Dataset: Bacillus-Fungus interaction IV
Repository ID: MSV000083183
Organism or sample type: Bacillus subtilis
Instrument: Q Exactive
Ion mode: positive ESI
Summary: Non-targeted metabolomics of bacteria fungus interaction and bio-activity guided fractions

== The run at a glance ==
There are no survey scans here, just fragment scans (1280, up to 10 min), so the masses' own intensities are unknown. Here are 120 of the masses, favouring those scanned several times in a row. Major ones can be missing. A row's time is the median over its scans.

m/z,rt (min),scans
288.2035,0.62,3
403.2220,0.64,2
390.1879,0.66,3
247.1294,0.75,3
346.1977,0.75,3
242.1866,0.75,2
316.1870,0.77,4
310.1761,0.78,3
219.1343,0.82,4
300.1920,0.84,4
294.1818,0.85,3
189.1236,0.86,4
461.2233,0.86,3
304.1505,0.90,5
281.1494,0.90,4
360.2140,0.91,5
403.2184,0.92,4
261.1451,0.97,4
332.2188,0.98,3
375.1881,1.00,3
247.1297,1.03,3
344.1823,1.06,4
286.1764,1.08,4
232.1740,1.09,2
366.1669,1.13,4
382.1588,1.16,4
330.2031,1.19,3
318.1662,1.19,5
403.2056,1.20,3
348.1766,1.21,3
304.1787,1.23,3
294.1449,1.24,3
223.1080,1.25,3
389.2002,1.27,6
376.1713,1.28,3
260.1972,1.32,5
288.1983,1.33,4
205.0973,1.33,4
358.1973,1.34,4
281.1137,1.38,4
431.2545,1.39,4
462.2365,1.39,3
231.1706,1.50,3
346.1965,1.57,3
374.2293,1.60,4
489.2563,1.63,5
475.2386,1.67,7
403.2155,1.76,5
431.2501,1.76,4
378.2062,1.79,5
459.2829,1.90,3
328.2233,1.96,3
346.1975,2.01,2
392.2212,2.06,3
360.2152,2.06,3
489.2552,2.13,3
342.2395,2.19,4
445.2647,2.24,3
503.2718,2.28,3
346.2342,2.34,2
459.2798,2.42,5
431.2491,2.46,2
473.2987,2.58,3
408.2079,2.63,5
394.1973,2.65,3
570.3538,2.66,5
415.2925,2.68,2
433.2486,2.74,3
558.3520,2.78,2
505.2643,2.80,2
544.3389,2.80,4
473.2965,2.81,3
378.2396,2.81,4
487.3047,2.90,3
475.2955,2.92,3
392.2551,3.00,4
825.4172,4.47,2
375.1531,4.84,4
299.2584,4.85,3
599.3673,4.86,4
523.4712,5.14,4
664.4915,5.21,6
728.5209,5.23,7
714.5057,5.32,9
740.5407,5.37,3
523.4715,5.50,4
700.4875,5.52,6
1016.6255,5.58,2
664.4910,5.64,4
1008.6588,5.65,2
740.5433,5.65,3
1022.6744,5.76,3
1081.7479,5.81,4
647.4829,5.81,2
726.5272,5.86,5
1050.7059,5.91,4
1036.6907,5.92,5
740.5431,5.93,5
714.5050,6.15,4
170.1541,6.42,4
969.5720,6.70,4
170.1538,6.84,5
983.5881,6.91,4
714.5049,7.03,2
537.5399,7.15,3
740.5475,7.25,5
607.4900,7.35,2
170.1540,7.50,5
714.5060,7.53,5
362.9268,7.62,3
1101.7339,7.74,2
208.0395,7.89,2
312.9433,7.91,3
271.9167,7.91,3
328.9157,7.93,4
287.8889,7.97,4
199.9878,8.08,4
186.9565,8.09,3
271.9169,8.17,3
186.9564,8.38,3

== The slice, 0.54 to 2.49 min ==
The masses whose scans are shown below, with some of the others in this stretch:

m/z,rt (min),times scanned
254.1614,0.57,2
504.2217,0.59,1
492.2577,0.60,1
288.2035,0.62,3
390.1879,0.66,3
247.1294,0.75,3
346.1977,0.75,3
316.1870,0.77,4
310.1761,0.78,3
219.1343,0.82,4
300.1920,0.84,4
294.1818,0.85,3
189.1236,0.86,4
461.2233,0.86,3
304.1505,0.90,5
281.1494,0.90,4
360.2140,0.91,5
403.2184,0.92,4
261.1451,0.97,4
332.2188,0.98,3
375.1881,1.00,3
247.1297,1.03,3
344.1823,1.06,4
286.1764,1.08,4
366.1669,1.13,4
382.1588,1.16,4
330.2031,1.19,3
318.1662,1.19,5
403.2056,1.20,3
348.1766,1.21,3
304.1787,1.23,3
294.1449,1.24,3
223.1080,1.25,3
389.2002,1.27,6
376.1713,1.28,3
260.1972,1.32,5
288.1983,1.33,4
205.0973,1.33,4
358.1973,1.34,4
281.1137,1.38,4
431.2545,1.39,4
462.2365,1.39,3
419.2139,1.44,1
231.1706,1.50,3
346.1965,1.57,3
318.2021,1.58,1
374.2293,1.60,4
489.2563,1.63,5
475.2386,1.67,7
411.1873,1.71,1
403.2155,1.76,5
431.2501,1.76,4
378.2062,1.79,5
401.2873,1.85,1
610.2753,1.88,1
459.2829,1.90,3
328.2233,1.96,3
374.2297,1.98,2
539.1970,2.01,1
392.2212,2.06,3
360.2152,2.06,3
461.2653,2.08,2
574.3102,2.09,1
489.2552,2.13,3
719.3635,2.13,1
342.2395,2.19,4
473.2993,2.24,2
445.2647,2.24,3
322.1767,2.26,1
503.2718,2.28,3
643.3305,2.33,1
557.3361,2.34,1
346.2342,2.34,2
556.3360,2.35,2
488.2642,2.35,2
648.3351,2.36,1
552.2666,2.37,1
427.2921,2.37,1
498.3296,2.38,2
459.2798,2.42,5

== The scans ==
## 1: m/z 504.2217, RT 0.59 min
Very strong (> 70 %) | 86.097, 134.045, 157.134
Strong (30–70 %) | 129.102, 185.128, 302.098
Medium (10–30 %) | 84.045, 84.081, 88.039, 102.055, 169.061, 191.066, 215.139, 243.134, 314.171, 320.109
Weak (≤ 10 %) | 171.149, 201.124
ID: Fragments with one fitting formula: 171.149 C9H19N2O+, 169.061 C7H9N2O3+, 157.134 C8H17N2O+, 129.102 C6H13N2O+, 102.055 C4H8NO2+, 88.039 C3H6NO2+, 86.097 C5H12N+, 84.081 C5H10N+, 84.045 C4H6NO+. No confident formula. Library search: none.

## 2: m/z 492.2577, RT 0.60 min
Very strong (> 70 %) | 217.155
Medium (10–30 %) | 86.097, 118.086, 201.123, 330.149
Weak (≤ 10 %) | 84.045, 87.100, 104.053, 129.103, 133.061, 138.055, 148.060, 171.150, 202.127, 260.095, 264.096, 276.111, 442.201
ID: Fragments with one fitting formula: 138.055 C7H8NO2+, 129.103 C6H13N2O+, 118.086 C5H12NO2+, 86.097 C5H12N+. No confident formula. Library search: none.

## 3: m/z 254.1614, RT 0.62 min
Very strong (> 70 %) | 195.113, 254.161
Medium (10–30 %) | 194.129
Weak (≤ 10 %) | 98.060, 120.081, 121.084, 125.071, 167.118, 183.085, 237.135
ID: The ion is C11H20N5O2+. (p = 1.00). Likely class: Carboxylic acids and derivatives.
Fragment ions:
167.118 C9H15N2O+ (C2H5N3O lost)
194.129 C10H16N3O+ (CH4N2O lost)
195.113 C10H15N2O2+ (CH5N3 lost)
237.135 C11H17N4O2+ (NH3 lost)
254.161 precursor

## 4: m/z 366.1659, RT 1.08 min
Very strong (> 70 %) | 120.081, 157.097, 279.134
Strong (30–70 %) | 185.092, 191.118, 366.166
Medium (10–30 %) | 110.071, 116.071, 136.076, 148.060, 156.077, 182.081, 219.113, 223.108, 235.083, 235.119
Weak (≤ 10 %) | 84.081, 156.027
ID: C17H24N3O6+; most likely C17H23N3O6 as [M+H]+. No structure assigned. (p = 0.99).
Fragment ions:
84.081 C5H10N+
110.071 C5H8N3+
116.071 C5H10NO2+
120.081 C8H10N+
136.076 C8H10NO+
148.060 C5H10NO4+
156.077 C6H10N3O2+
157.097 C7H13N2O2+
182.081 C9H12NO3+
185.092 C8H13N2O3+
191.118 C11H15N2O+
219.113 C12H15N2O2+
223.108 C11H15N2O3+
279.134 C14H19N2O4+ (C3H5NO2 lost)
366.166 precursor

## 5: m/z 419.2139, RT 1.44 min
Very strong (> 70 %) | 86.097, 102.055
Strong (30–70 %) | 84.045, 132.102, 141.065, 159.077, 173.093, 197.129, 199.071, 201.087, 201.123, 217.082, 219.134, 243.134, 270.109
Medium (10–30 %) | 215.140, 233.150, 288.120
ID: C17H31N4O8+; most likely C17H30N4O8 as [M+H]+. No structure assigned. (p = 0.99).
Fragment ions:
84.045 C4H6NO+
86.097 C5H12N+
102.055 C4H8NO2+
132.102 C6H14NO2+
141.065 C6H9N2O2+
159.077 C6H11N2O3+
173.093 C7H13N2O3+
197.129 C10H17N2O2+
199.071 C8H11N2O4+
201.087 C8H13N2O4+
201.123 C9H17N2O3+
215.140 C10H19N2O3+
217.082 C8H13N2O5+
219.134 C9H19N2O4+
233.150 C10H21N2O4+
243.134 C11H19N2O4+
270.109 C11H16N3O5+
288.120 C11H18N3O6+

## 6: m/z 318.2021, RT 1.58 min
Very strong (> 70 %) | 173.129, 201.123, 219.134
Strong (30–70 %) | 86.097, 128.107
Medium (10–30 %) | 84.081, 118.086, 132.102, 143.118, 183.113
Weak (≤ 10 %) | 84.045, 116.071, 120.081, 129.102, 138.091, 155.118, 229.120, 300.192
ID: C14H28N3O5+; most likely C14H27N3O5 as [M+H]+. No structure assigned. (p = 0.99).
Possible structures for C14H27N3O5 [M+H]+ (probability):
Val-Thr-Val, CC(C)C(N)C(=O)NC(C(=O)NC(C(=O)O)C(C)C)C(C)O: 0.24
other: 0.76
Fragment ions:
84.045 C4H6NO+
84.081 C5H10N+
86.097 C5H12N+
116.071 C5H10NO2+
118.086 C5H12NO2+
120.081 C8H10N+
128.107 C7H14NO+
129.102 C6H13N2O+
132.102 C6H14NO2+
138.091 C8H12NO+
143.118 C7H15N2O+
155.118 C8H15N2O+
173.129 C8H17N2O2+
183.113 C9H15N2O2+
201.123 C9H17N2O3+
219.134 C9H19N2O4+ (C5H9NO lost)
229.120 C10H17N2O4+ (C4H11NO lost)
300.192 C14H26N3O4+ (H2O lost)

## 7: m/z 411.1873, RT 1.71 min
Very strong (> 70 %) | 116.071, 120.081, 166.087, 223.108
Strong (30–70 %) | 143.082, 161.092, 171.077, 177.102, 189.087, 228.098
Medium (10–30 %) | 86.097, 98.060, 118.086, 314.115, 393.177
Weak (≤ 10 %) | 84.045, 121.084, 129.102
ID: Losses from the precursor: H2O to 393.177. Ranked ion formulas (unconfirmed): C18H27N4O7+, score 0.56. The first would be C18H26N4O7 as [M+H]+. Assuming C18H27N4O7+: assigned product ions: 393.177 C18H25N4O6+, 228.098 C9H14N3O4+, 223.108 C11H15N2O3+, 189.087 C7H13N2O4+, 177.102 C10H13N2O+, 171.077 C7H11N2O3+, 166.087 C9H12NO2+, 161.092 C6H13N2O3+, 143.082 C6H11N2O2+, 129.102 C6H13N2O+, 120.081 C8H10N+, 118.086 C5H12NO2+, 116.071 C5H10NO2+, 98.060 C5H8NO+, 86.097 C5H12N+, 84.045 C4H6NO+. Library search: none.

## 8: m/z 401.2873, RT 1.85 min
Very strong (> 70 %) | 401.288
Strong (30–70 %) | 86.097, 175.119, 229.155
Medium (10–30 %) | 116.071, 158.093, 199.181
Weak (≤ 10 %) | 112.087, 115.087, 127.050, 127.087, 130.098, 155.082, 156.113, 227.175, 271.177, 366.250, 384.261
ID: The ion is C18H37N6O4+. (p = 1.00). Likely class: Polypeptides.
Fragment ions:
86.097 C5H12N+
112.087 C5H10N3+
115.087 C5H11N2O+
116.071 C5H10NO2+
127.050 C5H7N2O2+
127.087 C6H11N2O+
130.098 C5H12N3O+
155.082 C7H11N2O2+
156.113 C7H14N3O+
158.093 C6H12N3O2+
175.119 C6H15N4O2+
199.181 C11H23N2O+
227.175 C12H23N2O2+
229.155 C11H21N2O3+
271.177 C12H23N4O3+
366.250 C18H32N5O3+ (H2O + NH3 lost)
384.261 C18H34N5O4+ (NH3 lost)
401.288 precursor

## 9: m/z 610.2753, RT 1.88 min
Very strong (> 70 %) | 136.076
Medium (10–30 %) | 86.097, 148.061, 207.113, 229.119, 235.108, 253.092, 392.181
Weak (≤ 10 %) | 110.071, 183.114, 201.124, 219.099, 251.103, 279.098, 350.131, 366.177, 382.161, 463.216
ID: C27H40N5O11+; most likely C27H39N5O11 as [M+H]+. No structure assigned. (p = 0.98). Likely class: Polypeptides.
Possible structures for C27H39N5O11 [M+H]+ (probability):
CC(C)CC(N)C(=O)NC(CC(=O)O)C(=O)NC(Cc1ccc(O)cc1)C(=O)NC(C)C(=O)NC(CCC(=O)O)C(=O)O (in silico): 0.09
CCC(C)C(N)C(=O)NC(CC(=O)O)C(=O)NC(Cc1ccc(O)cc1)C(=O)NC(C)C(=O)NC(CCC(=O)O)C(=O)O (in silico): 0.05
other: 0.86
Fragment ions:
86.097 C5H12N+
110.071 C5H8N3+
136.076 C8H10NO+
148.061 C5H10NO4+
183.114 C9H15N2O2+
201.124 C9H17N2O3+
207.113 C11H15N2O2+
219.099 C8H15N2O5+
229.119 C10H17N2O4+
235.108 C12H15N2O3+
251.103 C12H15N2O4+
279.098 C13H15N2O5+
350.131 C11H20N5O8+
382.161 C17H24N3O7+
392.181 C19H26N3O6+

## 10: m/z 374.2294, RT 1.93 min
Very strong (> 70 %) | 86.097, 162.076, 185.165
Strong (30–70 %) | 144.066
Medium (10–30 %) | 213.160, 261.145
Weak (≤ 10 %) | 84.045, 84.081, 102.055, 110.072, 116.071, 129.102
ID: C17H32N3O6+; most likely C17H31N3O6 as [M+H]+. No structure assigned. (p = 1.00).
Fragment ions:
84.045 C4H6NO+
84.081 C5H10N+
86.097 C5H12N+
102.055 C4H8NO2+
129.102 C6H13N2O+
144.066 C6H10NO3+
162.076 C6H12NO4+
185.165 C10H21N2O+
213.160 C11H21N2O2+
261.145 C11H21N2O5+

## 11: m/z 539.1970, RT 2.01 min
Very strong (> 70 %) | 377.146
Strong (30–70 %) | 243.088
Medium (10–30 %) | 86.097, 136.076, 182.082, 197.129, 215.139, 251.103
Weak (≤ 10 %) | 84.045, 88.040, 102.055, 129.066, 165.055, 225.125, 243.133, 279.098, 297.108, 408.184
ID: Fragments with one fitting formula: 136.076 C8H10NO+, 129.066 C5H9N2O2+, 102.055 C4H8NO2+, 86.097 C5H12N+. No confident formula. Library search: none.

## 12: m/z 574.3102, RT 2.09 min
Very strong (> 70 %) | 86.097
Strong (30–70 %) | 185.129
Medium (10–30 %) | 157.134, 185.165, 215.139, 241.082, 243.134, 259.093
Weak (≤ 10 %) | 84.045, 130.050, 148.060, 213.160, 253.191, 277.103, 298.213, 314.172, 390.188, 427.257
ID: C25H44N5O10+; most likely C25H43N5O10 as [M+H]+. No structure assigned. (p = 0.98).
Fragment ions:
84.045 C4H6NO+
86.097 C5H12N+
130.050 C5H8NO3+
148.060 C5H10NO4+
157.134 C8H17N2O+
185.129 C9H17N2O2+
185.165 C10H21N2O+
213.160 C11H21N2O2+
215.139 C10H19N2O3+
241.082 C10H13N2O5+
243.134 C11H19N2O4+
253.191 C14H25N2O2+
259.093 C10H15N2O6+
277.103 C10H17N2O7+
298.213 C15H28N3O3+
314.172 C14H24N3O5+
390.188 C16H28N3O8+

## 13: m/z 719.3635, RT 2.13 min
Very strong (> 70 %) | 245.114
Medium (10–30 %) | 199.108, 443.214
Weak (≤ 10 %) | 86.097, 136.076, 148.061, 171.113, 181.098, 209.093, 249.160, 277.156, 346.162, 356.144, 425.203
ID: C34H51N6O11+; most likely C34H50N6O11 as [M+H]+. No structure assigned. (p = 0.99). Likely class: Polypeptides.
Fragment ions:
86.097 C5H12N+
136.076 C8H10NO+
171.113 C8H15N2O2+
181.098 C9H13N2O2+
199.108 C9H15N2O3+
245.114 C10H17N2O5+
249.160 C14H21N2O2+
356.144 C27H18N+
443.214 C19H31N4O8+

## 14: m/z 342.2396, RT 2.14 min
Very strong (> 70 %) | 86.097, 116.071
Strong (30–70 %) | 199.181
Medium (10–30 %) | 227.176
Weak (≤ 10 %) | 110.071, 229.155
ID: [M+H]+ of C17H31N3O4; a weak lead is Ile-Ile-Pro, CCC(C)C(N)C(=O)NC(C(=O)N1CCCC1C(=O)O)C(C)CC or something close to it. (p = 0.52). Likely class: Carboxylic acids and derivatives.
Possible structures for C17H31N3O4 [M+H]+ (probability):
Ile-Ile-Pro, CCC(C)C(N)C(=O)NC(C(=O)N1CCCC1C(=O)O)C(C)CC: 0.25
Ile-Leu-Pro, CCC(C)C(N)C(=O)NC(CC(C)C)C(=O)N1CCCC1C(=O)O: 0.08
Leu-Ile-Pro, CCC(C)C(NC(=O)C(N)CC(C)C)C(=O)N1CCCC1C(=O)O: 0.05
Leu-Leu-Pro, CC(C)CC(N)C(=O)NC(CC(C)C)C(=O)N1CCCC1C(=O)O: 0.05
other: 0.57
Fragment ions:
86.097 C5H12N+
110.071 C5H8N3+
116.071 C5H10NO2+
199.181 C11H23N2O+
227.176 C12H23N2O2+
229.155 C11H21N2O3+

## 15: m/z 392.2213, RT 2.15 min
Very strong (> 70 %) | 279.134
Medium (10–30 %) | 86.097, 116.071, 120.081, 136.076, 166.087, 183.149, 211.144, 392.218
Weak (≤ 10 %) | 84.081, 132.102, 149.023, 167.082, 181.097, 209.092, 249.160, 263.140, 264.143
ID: C20H30N3O5+; most likely C20H29N3O5 as [M+H]+. No structure assigned. (p = 0.74).
Fragment ions:
84.081 C5H10N+
86.097 C5H12N+
116.071 C5H10NO2+
120.081 C8H10N+
132.102 C6H14NO2+
136.076 C8H10NO+
149.023 C8H5O3+
166.087 C9H12NO2+
167.082 C8H11N2O2+
181.097 C9H13N2O2+
183.149 C10H19N2O+
209.092 C10H13N2O3+
211.144 C11H19N2O2+
249.160 C14H21N2O2+
263.140 C14H19N2O3+
279.134 C14H19N2O4+
392.218 precursor

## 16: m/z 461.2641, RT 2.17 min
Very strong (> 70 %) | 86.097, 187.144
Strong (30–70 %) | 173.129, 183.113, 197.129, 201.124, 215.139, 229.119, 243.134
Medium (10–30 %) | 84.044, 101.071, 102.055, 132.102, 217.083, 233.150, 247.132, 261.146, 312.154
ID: Fragments with one fitting formula: 173.129 C8H17N2O2+, 132.102 C6H14NO2+, 102.055 C4H8NO2+, 101.071 C4H9N2O+, 86.097 C5H12N+, 84.044 C4H6NO+. Ranked ion formulas (unconfirmed): C25H37N2O6+, score 0.19. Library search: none.

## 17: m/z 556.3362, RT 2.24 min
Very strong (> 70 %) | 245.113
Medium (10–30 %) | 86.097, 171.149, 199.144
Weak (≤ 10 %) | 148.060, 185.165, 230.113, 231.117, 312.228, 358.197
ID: C26H46N5O8+; most likely C26H45N5O8 as [M+H]+. No structure assigned. (p = 0.79). Likely class: Polypeptides.
Fragment ions:
86.097 C5H12N+
171.149 C9H19N2O+
199.144 C10H19N2O2+
245.113 C10H17N2O5+
358.197 C16H28N3O6+

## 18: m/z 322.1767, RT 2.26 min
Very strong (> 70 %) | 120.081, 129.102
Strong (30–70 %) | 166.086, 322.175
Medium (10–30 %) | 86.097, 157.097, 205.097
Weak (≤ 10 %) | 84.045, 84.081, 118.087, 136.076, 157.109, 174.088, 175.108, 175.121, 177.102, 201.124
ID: C16H24N3O4+; most likely C16H23N3O4 as [M+H]+. No structure assigned. (p = 0.98).
Fragment ions:
84.081 C5H10N+
86.097 C5H12N+
118.087 C5H12NO2+
120.081 C8H10N+
129.102 C6H13N2O+
136.076 C8H10NO+
157.097 C7H13N2O2+
166.086 C9H12NO2+
175.108 C7H15N2O3+
177.102 C10H13N2O+
205.097 C11H13N2O2+
322.175 precursor

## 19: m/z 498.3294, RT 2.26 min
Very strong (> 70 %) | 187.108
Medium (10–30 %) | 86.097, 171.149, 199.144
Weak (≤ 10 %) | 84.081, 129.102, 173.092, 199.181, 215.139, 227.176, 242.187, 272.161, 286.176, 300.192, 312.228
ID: Fragments with one fitting formula: 173.092 C7H13N2O3+, 171.149 C9H19N2O+, 129.102 C6H13N2O+, 86.097 C5H12N+. Ranked ion formulas (unconfirmed): C24H44N5O6+, score 0.16. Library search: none.

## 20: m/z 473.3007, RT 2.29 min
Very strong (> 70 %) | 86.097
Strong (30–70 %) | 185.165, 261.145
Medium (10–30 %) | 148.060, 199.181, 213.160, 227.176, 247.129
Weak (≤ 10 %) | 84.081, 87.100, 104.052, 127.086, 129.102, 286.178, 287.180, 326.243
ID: Fragments with one fitting formula: 86.097 C5H12N+. Ranked ion formulas (unconfirmed): C27H41N2O5+, score 0.40. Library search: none.

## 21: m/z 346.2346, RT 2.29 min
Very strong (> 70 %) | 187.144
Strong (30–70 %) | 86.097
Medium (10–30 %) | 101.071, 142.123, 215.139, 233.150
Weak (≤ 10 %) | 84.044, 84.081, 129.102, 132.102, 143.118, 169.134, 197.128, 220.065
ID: C16H32N3O5+; most likely C16H31N3O5 as [M+H]+. No structure assigned. (p = 0.97). Likely class: Polypeptides.
Possible structures for C16H31N3O5 [M+H]+ (probability):
Thr-Ile-Ile, CCC(C)C(NC(=O)C(NC(=O)C(N)C(C)O)C(C)CC)C(=O)O: 0.13
Thr-Ile-Leu, CCC(C)C(NC(=O)C(N)C(C)O)C(=O)NC(CC(C)C)C(=O)O: 0.07
Thr-Leu-Ile, CCC(C)C(NC(=O)C(CC(C)C)NC(=O)C(N)C(C)O)C(=O)O: 0.05
other: 0.75
Fragment ions:
86.097 C5H12N+
101.071 C4H9N2O+
132.102 C6H14NO2+
142.123 C8H16NO+
143.118 C7H15N2O+
187.144 C9H19N2O2+
215.139 C10H19N2O3+
233.150 C10H21N2O4+

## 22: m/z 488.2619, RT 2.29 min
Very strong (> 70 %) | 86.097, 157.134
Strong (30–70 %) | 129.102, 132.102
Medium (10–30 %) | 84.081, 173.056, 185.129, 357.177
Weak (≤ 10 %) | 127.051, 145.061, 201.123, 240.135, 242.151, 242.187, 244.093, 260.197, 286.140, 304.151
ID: Fragments with one fitting formula: 173.056 C6H9N2O4+, 157.134 C8H17N2O+, 145.061 C5H9N2O3+, 132.102 C6H14NO2+, 129.102 C6H13N2O+, 127.051 C5H7N2O2+, 86.097 C5H12N+, 84.081 C5H10N+. No confident formula. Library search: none.

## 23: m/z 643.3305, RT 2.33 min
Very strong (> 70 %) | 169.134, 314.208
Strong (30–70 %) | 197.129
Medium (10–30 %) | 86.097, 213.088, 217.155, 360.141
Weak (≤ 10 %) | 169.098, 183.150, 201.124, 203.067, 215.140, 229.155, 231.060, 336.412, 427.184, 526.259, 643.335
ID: C28H47N6O11+; most likely C28H46N6O11 as [M+H]+. No structure assigned. (p = 0.98).
Fragment ions:
86.097 C5H12N+
169.134 C9H17N2O+
183.150 C10H19N2O+
197.129 C10H17N2O2+
201.124 C9H17N2O3+
203.067 C7H11N2O5+
215.140 C10H19N2O3+
217.155 C10H21N2O3+
229.155 C11H21N2O3+
314.208 C15H28N3O4+
360.141 C14H22N3O8+
643.335 precursor

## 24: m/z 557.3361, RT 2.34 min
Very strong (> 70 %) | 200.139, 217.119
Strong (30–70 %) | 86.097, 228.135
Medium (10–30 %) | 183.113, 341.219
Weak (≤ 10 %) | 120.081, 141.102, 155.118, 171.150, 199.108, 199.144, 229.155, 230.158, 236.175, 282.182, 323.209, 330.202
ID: Fragments with one fitting formula: 155.118 C8H15N2O+, 141.102 C7H13N2O+, 86.097 C5H12N+. No confident formula. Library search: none.

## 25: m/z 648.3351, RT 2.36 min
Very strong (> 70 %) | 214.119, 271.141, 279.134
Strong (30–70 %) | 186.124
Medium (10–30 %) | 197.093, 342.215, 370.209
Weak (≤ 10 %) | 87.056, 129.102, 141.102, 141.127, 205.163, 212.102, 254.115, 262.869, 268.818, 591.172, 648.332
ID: C30H46N7O9+; most likely C30H45N7O9 as [M+H]+. No structure assigned. (p = 0.98). Likely class: Polypeptides.
Possible structures for C30H45N7O9 [M+H]+ (probability):
CC(C)C(NC(=O)C(N)CC(N)=O)C(=O)NCC(=O)NC(C(=O)N1CCCC1C(=O)NC(Cc1ccc(O)cc1)C(=O)O)C(C)C (in silico): 0.22
other: 0.78
Fragment ions:
87.056 C3H7N2O+
129.102 C6H13N2O+
141.102 C7H13N2O+
141.127 C9H17O+
186.124 C8H16N3O2+
197.093 C9H13N2O3+
214.119 C9H16N3O3+
271.141 C11H19N4O4+
279.134 C14H19N2O4+
342.215 C15H28N5O4+
648.332 precursor

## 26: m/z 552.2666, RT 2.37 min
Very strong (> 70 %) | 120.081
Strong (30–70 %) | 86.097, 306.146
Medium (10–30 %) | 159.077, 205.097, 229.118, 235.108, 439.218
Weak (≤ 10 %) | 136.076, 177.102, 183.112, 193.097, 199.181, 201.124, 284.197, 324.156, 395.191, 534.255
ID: C25H38N5O9+; most likely C25H37N5O9 as [M+H]+. No structure assigned. (p = 0.93). Likely class: Polypeptides.
Fragment ions:
86.097 C5H12N+
120.081 C8H10N+
136.076 C8H10NO+
159.077 C6H11N2O3+
177.102 C10H13N2O+
183.112 C9H15N2O2+
193.097 C10H13N2O2+
199.181 C11H23N2O+
201.124 C9H17N2O3+
205.097 C11H13N2O2+
229.118 C10H17N2O4+
235.108 C12H15N2O3+
284.197 C14H26N3O3+
306.146 C15H20N3O4+
324.156 C15H22N3O5+
395.191 C18H27N4O6+
439.218 C20H31N4O7+
534.255 C25H36N5O8+ (H2O lost)

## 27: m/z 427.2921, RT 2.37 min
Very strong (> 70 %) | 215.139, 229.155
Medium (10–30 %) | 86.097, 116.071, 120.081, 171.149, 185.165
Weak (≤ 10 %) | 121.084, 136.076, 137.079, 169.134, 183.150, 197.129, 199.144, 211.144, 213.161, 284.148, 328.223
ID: C21H39N4O5+; most likely C21H38N4O5 as [M+H]+. No structure assigned. (p = 0.91).
Possible structures for C21H38N4O5 [M+H]+ (probability):
CCC(C)C(NC(=O)C(N)C(C)C)C(=O)N1CCCC1C(=O)NC(C(=O)O)C(C)C (in silico): 0.06
CC(C)CC(NC(=O)C(N)C(C)C)C(=O)N1CCCC1C(=O)NC(C(=O)O)C(C)C: 0.06
other: 0.88
Fragment ions:
86.097 C5H12N+
116.071 C5H10NO2+
120.081 C8H10N+
136.076 C8H10NO+
169.134 C9H17N2O+
171.149 C9H19N2O+
183.150 C10H19N2O+
185.165 C10H21N2O+
197.129 C10H17N2O2+
199.144 C10H19N2O2+
211.144 C11H19N2O2+
213.161 C11H21N2O2+
215.139 C10H19N2O3+
229.155 C11H21N2O3+

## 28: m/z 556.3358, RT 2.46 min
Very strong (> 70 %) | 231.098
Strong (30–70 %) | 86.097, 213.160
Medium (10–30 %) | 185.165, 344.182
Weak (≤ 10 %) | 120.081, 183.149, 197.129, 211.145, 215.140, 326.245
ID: C26H46N5O8+; most likely C26H45N5O8 as [M+H]+. No structure assigned. (p = 0.99). Likely class: Polypeptides.
Fragment ions:
86.097 C5H12N+
120.081 C8H10N+
183.149 C10H19N2O+
185.165 C10H21N2O+
211.145 C11H19N2O2+
213.160 C11H21N2O2+
215.140 C10H19N2O3+
231.098 C9H15N2O5+
344.182 C15H26N3O6+

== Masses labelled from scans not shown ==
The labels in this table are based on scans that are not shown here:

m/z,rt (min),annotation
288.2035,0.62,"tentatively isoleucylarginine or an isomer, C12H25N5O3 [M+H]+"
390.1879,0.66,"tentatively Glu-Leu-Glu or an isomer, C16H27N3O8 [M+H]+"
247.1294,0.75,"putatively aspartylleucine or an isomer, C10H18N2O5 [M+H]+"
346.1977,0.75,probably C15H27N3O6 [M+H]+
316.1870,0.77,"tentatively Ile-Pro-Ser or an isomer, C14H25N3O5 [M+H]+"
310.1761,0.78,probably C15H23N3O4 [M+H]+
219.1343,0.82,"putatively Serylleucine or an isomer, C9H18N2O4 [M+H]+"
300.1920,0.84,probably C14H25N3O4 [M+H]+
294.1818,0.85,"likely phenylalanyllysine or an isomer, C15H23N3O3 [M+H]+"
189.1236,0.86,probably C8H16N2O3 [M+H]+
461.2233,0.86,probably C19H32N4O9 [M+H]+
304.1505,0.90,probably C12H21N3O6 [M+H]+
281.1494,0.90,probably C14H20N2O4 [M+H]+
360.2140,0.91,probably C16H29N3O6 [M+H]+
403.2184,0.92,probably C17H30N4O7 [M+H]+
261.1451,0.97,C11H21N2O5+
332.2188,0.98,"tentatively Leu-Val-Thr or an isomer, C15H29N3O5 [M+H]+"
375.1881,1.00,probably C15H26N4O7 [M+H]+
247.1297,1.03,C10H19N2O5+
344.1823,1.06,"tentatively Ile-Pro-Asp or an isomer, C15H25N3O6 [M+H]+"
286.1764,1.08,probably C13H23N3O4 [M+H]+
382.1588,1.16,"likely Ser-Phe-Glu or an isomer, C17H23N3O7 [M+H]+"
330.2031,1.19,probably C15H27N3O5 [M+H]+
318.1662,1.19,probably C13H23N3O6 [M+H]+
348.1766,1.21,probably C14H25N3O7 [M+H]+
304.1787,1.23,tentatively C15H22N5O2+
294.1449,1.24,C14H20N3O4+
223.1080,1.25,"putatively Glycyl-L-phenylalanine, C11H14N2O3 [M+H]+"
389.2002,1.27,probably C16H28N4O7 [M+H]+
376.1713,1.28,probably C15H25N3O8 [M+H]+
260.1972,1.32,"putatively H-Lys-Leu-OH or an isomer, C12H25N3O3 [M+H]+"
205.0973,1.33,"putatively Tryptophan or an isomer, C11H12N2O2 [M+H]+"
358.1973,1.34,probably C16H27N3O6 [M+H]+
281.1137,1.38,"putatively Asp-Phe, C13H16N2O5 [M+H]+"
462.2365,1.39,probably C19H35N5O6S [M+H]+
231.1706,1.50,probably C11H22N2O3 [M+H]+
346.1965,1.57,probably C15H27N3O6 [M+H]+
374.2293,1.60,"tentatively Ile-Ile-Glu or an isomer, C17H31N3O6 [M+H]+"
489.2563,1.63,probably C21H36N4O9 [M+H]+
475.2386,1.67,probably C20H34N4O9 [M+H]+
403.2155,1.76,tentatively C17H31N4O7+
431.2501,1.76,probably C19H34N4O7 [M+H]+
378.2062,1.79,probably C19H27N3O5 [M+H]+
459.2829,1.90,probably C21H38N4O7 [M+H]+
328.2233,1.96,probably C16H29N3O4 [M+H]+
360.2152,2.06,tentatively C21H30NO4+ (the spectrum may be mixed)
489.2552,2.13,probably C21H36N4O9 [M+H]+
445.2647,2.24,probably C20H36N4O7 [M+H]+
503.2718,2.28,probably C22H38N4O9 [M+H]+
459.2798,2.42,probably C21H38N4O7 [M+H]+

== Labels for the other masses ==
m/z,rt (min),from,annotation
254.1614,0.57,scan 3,C11H20N5O2+
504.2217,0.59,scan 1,unknown
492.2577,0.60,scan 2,unknown
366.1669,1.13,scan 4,probably C17H23N3O6 [M+H]+
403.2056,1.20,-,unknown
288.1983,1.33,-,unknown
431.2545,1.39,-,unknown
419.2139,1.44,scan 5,probably C17H30N4O8 [M+H]+
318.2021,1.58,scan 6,probably C14H27N3O5 [M+H]+
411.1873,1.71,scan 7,unknown
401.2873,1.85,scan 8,C18H37N6O4+
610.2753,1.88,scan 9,probably C27H39N5O11 [M+H]+
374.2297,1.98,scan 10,probably C17H31N3O6 [M+H]+
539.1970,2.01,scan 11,unknown
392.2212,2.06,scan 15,probably C20H29N3O5 [M+H]+
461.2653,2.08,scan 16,unknown
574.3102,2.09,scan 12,probably C25H43N5O10 [M+H]+
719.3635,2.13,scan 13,probably C34H50N6O11 [M+H]+
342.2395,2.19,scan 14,"tentatively Ile-Ile-Pro or an isomer, C17H31N3O4 [M+H]+"
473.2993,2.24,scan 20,unknown
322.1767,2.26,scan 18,probably C16H23N3O4 [M+H]+
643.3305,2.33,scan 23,probably C28H46N6O11 [M+H]+
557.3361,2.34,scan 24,unknown
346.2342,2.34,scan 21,probably C16H31N3O5 [M+H]+
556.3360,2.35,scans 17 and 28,probably C26H45N5O8 [M+H]+
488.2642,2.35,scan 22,unknown
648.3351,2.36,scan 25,probably C30H45N7O9 [M+H]+
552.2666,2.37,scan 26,probably C25H37N5O9 [M+H]+
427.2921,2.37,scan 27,probably C21H38N4O5 [M+H]+
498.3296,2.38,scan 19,unknown